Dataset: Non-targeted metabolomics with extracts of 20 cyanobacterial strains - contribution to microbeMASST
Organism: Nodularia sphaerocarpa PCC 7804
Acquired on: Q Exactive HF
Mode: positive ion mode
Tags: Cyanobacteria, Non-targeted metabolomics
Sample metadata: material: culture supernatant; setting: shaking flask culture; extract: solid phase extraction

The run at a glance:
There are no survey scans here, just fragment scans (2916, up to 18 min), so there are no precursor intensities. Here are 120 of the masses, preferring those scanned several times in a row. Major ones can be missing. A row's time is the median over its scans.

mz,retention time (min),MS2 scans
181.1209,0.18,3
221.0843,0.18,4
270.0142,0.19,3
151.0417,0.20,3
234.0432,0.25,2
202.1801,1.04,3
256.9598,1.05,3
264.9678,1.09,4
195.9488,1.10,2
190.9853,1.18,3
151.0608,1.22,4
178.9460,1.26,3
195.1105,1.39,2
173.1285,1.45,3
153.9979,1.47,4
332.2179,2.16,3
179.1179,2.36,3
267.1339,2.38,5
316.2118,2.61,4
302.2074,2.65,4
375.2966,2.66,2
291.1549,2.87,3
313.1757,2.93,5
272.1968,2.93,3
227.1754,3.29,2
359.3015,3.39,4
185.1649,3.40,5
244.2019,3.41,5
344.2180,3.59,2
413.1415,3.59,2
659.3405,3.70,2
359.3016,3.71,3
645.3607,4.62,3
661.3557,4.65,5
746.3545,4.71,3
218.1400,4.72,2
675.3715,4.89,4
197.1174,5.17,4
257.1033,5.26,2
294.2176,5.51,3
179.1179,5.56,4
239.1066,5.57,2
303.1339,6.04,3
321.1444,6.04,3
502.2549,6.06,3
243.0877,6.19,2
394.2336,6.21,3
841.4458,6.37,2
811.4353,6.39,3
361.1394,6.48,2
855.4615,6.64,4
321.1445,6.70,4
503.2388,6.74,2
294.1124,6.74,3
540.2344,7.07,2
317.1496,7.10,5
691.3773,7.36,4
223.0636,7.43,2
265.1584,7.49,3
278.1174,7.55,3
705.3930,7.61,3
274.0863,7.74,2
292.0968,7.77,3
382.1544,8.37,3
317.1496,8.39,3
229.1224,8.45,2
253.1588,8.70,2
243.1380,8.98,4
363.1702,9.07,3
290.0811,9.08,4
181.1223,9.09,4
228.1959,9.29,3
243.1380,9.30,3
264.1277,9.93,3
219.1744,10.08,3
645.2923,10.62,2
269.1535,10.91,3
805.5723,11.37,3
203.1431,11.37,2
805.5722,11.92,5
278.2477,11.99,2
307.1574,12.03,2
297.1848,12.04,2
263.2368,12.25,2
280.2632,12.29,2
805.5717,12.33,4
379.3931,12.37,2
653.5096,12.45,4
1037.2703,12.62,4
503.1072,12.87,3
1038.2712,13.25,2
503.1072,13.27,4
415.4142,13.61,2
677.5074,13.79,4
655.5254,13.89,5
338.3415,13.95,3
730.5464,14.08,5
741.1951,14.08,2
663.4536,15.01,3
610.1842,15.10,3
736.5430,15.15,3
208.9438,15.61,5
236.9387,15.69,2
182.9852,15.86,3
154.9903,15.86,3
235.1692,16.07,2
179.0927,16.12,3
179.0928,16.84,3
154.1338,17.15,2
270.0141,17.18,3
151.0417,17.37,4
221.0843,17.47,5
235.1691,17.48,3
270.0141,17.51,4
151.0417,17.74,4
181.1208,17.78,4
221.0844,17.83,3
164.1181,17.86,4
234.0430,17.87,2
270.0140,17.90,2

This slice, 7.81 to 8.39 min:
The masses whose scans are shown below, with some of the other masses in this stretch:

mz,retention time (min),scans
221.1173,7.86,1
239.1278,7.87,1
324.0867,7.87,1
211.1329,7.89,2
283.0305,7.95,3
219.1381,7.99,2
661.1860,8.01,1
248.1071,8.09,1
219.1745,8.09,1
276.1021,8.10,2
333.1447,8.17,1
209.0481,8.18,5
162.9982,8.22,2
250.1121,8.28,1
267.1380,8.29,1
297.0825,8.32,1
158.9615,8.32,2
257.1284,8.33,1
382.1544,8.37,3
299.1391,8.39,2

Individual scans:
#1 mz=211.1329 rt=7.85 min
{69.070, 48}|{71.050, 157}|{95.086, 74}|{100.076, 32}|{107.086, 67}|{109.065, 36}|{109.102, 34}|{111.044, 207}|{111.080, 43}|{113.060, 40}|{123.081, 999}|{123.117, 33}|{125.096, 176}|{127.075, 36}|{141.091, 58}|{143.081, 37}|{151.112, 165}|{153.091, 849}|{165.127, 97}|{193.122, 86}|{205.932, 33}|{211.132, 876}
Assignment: The ion is C12H19O3+. Confidence 1.00.
Annotated peaks: m/z 211.132 precursor; m/z 193.122 C12H17O2+ (H2O lost); m/z 165.127 C11H17O+ (CH2O2 lost); m/z 153.091 C9H13O2+ (C3H6O lost); m/z 151.112 C10H15O+ (C2H4O2 lost); m/z 141.091 C8H13O2+ (C4H6O lost); m/z 125.096 C8H13O+ (C4H6O2 lost); m/z 123.081 C8H11O+ (C4H8O2 lost); m/z 111.080 C7H11O+; m/z 111.044 C6H7O2+; m/z 107.086 C8H11+; m/z 95.086 C7H11+; m/z 71.050 C4H7O+; m/z 69.070 C5H9+

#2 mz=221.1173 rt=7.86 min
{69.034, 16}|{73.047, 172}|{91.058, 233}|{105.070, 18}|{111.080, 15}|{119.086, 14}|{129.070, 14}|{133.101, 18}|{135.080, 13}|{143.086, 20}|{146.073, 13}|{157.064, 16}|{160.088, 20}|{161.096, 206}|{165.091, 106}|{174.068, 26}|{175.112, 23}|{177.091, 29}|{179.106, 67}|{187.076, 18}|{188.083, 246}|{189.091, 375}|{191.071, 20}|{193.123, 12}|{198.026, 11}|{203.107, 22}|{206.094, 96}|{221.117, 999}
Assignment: The ion is C13H17O3+. Confidence 1.00.
Annotated peaks: m/z 221.117 precursor; m/z 206.094 C12H14O3+•; m/z 203.107 C13H15O2+ (H2O lost); m/z 191.071 C11H11O3+ (C2H6 lost); m/z 189.091 C12H13O2+ (CH4O lost); m/z 188.083 C12H12O2+•; m/z 187.076 C12H11O2+; m/z 179.106 C11H15O2+ (C2H2O lost); m/z 177.091 C11H13O2+ (C2H4O lost); m/z 175.112 C12H15O+ (CH2O2 lost); m/z 165.091 C10H13O2+ (C3H4O lost); m/z 161.096 C11H13O+ (C2H4O2 lost); m/z 143.086 C11H11+ (C2H6O3 lost); m/z 133.101 C10H13+ (C3H4O3 lost); m/z 111.080 C7H11O+; m/z 105.070 C8H9+; m/z 69.034 C4H5O+

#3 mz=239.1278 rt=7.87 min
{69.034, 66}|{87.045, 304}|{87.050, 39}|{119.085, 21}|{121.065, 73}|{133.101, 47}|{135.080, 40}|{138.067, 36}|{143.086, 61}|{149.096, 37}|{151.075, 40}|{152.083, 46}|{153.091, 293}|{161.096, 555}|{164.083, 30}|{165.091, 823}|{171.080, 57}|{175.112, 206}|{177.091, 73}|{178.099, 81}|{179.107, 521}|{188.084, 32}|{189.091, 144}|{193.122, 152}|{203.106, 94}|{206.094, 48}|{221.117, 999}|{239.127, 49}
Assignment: Ion C13H19O4+, likely [M+H]+ of C13H18O4; structure open. Confidence 0.91.
Annotated peaks: m/z 239.127 precursor; m/z 221.117 C13H17O3+ (H2O lost); m/z 193.122 C12H17O2+ (CH2O2 lost); m/z 189.091 C12H13O2+; m/z 179.107 C11H15O2+ (C2H4O2 lost); m/z 177.091 C11H13O2+ (C2H6O2 lost); m/z 175.112 C12H15O+ (CH2O2 + H2O lost); m/z 171.080 C12H11O+; m/z 165.091 C10H13O2+ (C3H6O2 lost); m/z 161.096 C11H13O+ (C2H6O3 lost); m/z 153.091 C9H13O2+ (C4H6O2 lost); m/z 151.075 C9H11O2+ (C4H8O2 lost); m/z 143.086 C11H11+; m/z 133.101 C10H13+; m/z 121.065 C8H9O+; m/z 87.045 C4H7O2+; m/z 69.034 C4H5O+

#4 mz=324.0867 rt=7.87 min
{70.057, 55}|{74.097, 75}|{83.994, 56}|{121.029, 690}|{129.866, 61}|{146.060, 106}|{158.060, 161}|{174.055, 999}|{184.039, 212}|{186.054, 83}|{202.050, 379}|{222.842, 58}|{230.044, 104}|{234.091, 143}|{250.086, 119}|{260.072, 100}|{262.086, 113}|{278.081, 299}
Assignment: Ion C18H14NO5+, likely [M+H]+ of C18H13NO5; structure open. Confidence 0.93.
Annotated peaks: m/z 262.086 C17H12NO2+ (CH2O3 lost); m/z 260.072 C17H10NO2+ (CH2O2 + H2O lost); m/z 250.086 C16H12NO2+ (C2H2O3 lost); m/z 234.091 C16H12NO+ (C2H2O4 lost); m/z 230.044 C12H8NO4+ (C6H6O lost); m/z 202.050 C11H8NO3+; m/z 184.039 C11H6NO2+; m/z 174.055 C10H8NO2+; m/z 158.060 C10H8NO+; m/z 146.060 C9H8NO+; m/z 121.029 C7H5O2+

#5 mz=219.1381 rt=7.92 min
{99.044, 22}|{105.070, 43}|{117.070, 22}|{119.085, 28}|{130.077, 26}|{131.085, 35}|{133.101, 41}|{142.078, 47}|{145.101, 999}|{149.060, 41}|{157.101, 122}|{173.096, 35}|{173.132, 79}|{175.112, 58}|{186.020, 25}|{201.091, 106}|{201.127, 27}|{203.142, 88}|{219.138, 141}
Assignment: The ion is C14H19O2+. Confidence 1.00.
Annotated peaks: m/z 219.138 precursor; m/z 175.112 C12H15O+ (C2H4O lost); m/z 173.132 C13H17+ (CH2O2 lost); m/z 157.101 C12H13+ (C2H6O2 lost); m/z 149.060 C9H9O2+ (C5H10 lost); m/z 145.101 C11H13+ (C3H6O2 lost); m/z 133.101 C10H13+ (C4H6O2 lost); m/z 105.070 C8H9+

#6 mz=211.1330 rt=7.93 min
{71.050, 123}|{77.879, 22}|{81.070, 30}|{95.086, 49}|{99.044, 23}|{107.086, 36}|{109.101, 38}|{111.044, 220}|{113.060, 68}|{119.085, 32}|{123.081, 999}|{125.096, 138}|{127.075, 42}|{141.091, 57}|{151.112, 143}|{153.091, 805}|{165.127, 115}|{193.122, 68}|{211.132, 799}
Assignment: The ion is C12H19O3+. Confidence 1.00.
Annotated peaks: m/z 211.132 precursor; m/z 193.122 C12H17O2+ (H2O lost); m/z 165.127 C11H17O+ (CH2O2 lost); m/z 153.091 C9H13O2+ (C3H6O lost); m/z 151.112 C10H15O+ (C2H4O2 lost); m/z 141.091 C8H13O2+ (C4H6O lost); m/z 127.075 C7H11O2+ (C5H8O lost); m/z 125.096 C8H13O+ (C4H6O2 lost); m/z 123.081 C8H11O+ (C4H8O2 lost); m/z 113.060 C6H9O2+ (C6H10O lost); m/z 111.044 C6H7O2+; m/z 95.086 C7H11+; m/z 71.050 C4H7O+

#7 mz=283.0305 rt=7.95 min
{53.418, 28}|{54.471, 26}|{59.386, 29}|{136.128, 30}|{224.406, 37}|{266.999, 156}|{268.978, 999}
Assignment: Likely inorganic or metal-containing ion. A better scan would help confirm this. Confidence 0.78.

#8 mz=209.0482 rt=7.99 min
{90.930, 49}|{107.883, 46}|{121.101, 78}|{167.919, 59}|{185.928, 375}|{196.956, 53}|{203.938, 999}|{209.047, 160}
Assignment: Likely inorganic or metal-containing ion. Confidence 0.80.

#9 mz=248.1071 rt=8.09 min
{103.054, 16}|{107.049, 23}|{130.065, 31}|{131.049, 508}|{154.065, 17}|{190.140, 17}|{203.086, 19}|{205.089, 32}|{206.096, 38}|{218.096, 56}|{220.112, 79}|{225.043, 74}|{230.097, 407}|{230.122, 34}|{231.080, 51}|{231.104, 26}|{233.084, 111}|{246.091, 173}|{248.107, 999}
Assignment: Ion C17H14NO+, likely [M+H]+ of C17H13NO; structure open. Confidence 0.77.
Chance of each structure for C17H13NO [M+H]+: 0.21 3-(2H-chromen-2-yl)-1H-indole, C1=CC(c2c[nH]c3ccccc23)Oc2ccccc21; 0.11 spiro[1H-quinoline-2,2'-chromene], C1=CC2(C=Cc3ccccc3O2)Nc2ccccc21; 0.10 2-(2H-chromen-2-yl)-1H-indole, C1=CC(c2cc3ccccc3[nH]2)Oc2ccccc21; 0.08 3-(4H-chromen-4-yl)-1H-indole, C1=CC(c2c[nH]c3ccccc23)c2ccccc2O1; 0.08 O=C1c2ccccc2CCc2[nH]c3ccccc3c21; 0.42 other
Annotated peaks: m/z 248.107 precursor; m/z 233.084 C16H11NO+•; m/z 231.080 C17H11O+ (NH3 lost); m/z 230.097 C17H12N+ (H2O lost); m/z 220.112 C16H14N+ (CO lost); m/z 218.096 C16H12N+ (CH2O lost); m/z 131.049 C9H7O+; m/z 130.065 C9H8N+; m/z 107.049 C7H7O+

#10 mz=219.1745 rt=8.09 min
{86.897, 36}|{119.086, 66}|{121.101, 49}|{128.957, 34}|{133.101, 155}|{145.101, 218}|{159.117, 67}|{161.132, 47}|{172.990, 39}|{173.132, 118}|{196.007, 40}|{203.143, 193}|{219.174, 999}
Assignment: Likely 3,5-Di-tert-butyl-4-hydroxybenzyl alcohol, CC(C)(C)c1cc(CO)cc(C(C)(C)C)c1O (C15H24O2, [M+H-H2O]+). Confidence 0.81.
Chance of each structure for C15H24O2 [M+H-H2O]+: 0.81 3,5-Di-tert-butyl-4-hydroxybenzyl alcohol, CC(C)(C)c1cc(CO)cc(C(C)(C)C)c1O; 0.19 other
Annotated peaks: m/z 219.174 precursor; m/z 203.143 C14H19O+ (CH4 lost); m/z 173.132 C13H17+ (C2H6O lost); m/z 161.132 C12H17+ (C3H6O lost); m/z 159.117 C12H15+ (C3H8O lost); m/z 145.101 C11H13+ (C4H10O lost); m/z 133.101 C10H13+ (C5H10O lost); m/z 121.101 C9H13+ (C6H10O lost); m/z 119.086 C9H11+

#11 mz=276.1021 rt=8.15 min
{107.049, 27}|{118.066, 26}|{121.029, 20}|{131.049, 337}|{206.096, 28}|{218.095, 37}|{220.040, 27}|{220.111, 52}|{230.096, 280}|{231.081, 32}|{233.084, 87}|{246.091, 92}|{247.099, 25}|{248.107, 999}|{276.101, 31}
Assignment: The ion is C18H14NO2+. Confidence 0.99.
Annotated peaks: m/z 276.101 precursor; m/z 248.107 C17H14NO+ (CO lost); m/z 246.091 C17H12NO+ (CH2O lost); m/z 230.096 C17H12N+ (CH2O2 lost); m/z 131.049 C9H7O+

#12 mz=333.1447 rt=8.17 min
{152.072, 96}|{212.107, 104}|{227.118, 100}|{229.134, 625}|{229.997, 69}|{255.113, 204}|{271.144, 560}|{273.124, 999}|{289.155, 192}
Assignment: Ion C17H21N2O5+, likely [M+H]+ of C17H20N2O5; structure open. Confidence 0.96.
Chance of each structure for C17H20N2O5 [M+H]+: 0.17 CCC1=C(C)C(=O)NC1=Cc1[nH]c(C(=O)O)c(CCC(=O)O)c1C; 0.83 other
Annotated peaks: m/z 289.155 C16H21N2O3+ (CO2 lost); m/z 273.124 C15H17N2O3+ (C2H4O2 lost); m/z 255.113 C15H15N2O2+ (C2H6O3 lost); m/z 229.134 C14H17N2O+; m/z 227.118 C14H15N2O+; m/z 212.107 C14H14NO+; m/z 152.072 C8H10NO2+

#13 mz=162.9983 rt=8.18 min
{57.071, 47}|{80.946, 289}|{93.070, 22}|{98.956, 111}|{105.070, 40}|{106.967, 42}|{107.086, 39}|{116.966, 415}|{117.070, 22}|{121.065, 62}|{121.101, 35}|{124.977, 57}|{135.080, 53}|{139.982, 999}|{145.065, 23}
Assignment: Likely inorganic or metal-containing ion. Confidence 0.80.

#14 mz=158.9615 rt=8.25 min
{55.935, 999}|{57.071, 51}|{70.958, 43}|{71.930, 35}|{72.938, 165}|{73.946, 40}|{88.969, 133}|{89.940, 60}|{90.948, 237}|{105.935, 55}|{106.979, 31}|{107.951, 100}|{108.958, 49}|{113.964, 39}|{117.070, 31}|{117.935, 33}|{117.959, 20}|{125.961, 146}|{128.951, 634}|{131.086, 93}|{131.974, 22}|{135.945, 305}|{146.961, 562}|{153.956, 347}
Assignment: Likely salt cluster ion. Confidence 0.80.

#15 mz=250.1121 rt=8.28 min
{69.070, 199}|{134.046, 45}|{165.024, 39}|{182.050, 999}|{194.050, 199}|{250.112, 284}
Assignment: The ion is C11H16N5S+. Confidence 1.00.
Annotated peaks: m/z 250.112 precursor; m/z 194.050 C7H8N5S+ (C4H8 lost); m/z 182.050 C6H8N5S+ (C5H8 lost); m/z 134.046 C5H4N5+; m/z 69.070 C5H9+

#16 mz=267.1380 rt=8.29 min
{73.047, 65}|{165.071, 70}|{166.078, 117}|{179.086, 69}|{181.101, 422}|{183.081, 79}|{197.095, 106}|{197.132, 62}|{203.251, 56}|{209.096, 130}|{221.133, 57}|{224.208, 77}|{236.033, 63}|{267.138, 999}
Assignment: The ion is C18H19O2+. Confidence 0.93.
Annotated peaks: m/z 267.138 precursor; m/z 221.133 C17H17+ (CH2O2 lost); m/z 209.096 C15H13O+ (C3H6O lost); m/z 183.081 C13H11O+ (C5H8O lost); m/z 181.101 C14H13+ (C4H6O2 lost); m/z 179.086 C14H11+ (C4H8O2 lost); m/z 166.078 C13H10+•; m/z 165.071 C13H9+

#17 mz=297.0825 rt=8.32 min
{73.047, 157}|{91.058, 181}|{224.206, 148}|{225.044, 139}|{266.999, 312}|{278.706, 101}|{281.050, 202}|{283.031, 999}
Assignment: Probably not a sample metabolite as such: iron adduct ion, FeC10H25O4S+. Confidence 0.68.

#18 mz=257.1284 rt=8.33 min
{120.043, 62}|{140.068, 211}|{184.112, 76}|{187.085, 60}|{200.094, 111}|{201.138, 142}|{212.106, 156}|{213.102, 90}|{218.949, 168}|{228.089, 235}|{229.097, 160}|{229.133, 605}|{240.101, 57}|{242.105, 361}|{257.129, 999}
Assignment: The ion is C15H17N2O2+. May be an in-source fragment. Confidence 1.00.
Annotated peaks: m/z 257.129 precursor; m/z 242.105 C14H14N2O2+•; m/z 229.133 C14H17N2O+ (CO lost); m/z 229.097 C13H13N2O2+ (C2H4 lost); m/z 228.089 C13H12N2O2+•; m/z 213.102 C13H13N2O+ (C2H4O lost); m/z 200.094 C12H12N2O+•; m/z 184.112 C13H14N+ (C2H3NO2 lost)

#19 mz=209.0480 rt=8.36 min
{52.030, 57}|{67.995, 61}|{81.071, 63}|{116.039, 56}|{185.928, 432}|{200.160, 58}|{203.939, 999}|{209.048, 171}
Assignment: Likely inorganic or metal-containing ion. Confidence 0.80.

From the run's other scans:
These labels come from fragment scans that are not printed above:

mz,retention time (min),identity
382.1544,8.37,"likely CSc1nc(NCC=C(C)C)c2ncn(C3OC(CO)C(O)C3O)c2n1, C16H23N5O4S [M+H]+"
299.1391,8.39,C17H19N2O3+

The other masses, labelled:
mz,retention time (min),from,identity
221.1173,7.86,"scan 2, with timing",probably [M+H-H2O]+ of the molecule that gives 239.1278 (C13H18O4)
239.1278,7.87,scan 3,probably C13H18O4 [M+H]+
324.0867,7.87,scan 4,probably C18H13NO5 [M+H]+
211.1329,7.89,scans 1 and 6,C12H19O3+
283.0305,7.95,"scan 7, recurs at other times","probably an inorganic or metal-containing ion (perhaps background, or a peak's tail)"
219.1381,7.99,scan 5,C14H19O2+
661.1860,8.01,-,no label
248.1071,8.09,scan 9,probably C17H13NO [M+H]+
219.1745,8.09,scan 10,"likely 3,5-Di-tert-butyl-4-hydroxybenzyl alcohol, C15H24O2 [M+H-H2O]+, usually a lab contaminant"
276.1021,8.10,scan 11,C18H14NO2+
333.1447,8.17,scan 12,probably C17H20N2O5 [M+H]+
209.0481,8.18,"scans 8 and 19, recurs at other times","probably an inorganic or metal-containing ion (perhaps background, or a peak's tail)"
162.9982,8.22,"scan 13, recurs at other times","probably an inorganic or metal-containing ion (perhaps background, or a peak's tail)"
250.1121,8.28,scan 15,C11H16N5S+
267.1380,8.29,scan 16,C18H19O2+
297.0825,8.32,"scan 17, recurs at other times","probably an iron adduct ion (perhaps background, or a peak's tail)"
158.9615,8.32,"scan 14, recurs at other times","probably a salt cluster ion (perhaps background, or a peak's tail)"
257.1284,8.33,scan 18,C15H17N2O2+

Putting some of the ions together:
- At 7.87 min, 2 masses probably come from one molecule, C13H18O4: 239.1278 [M+H]+ and 221.1173 [M+H-H2O]+.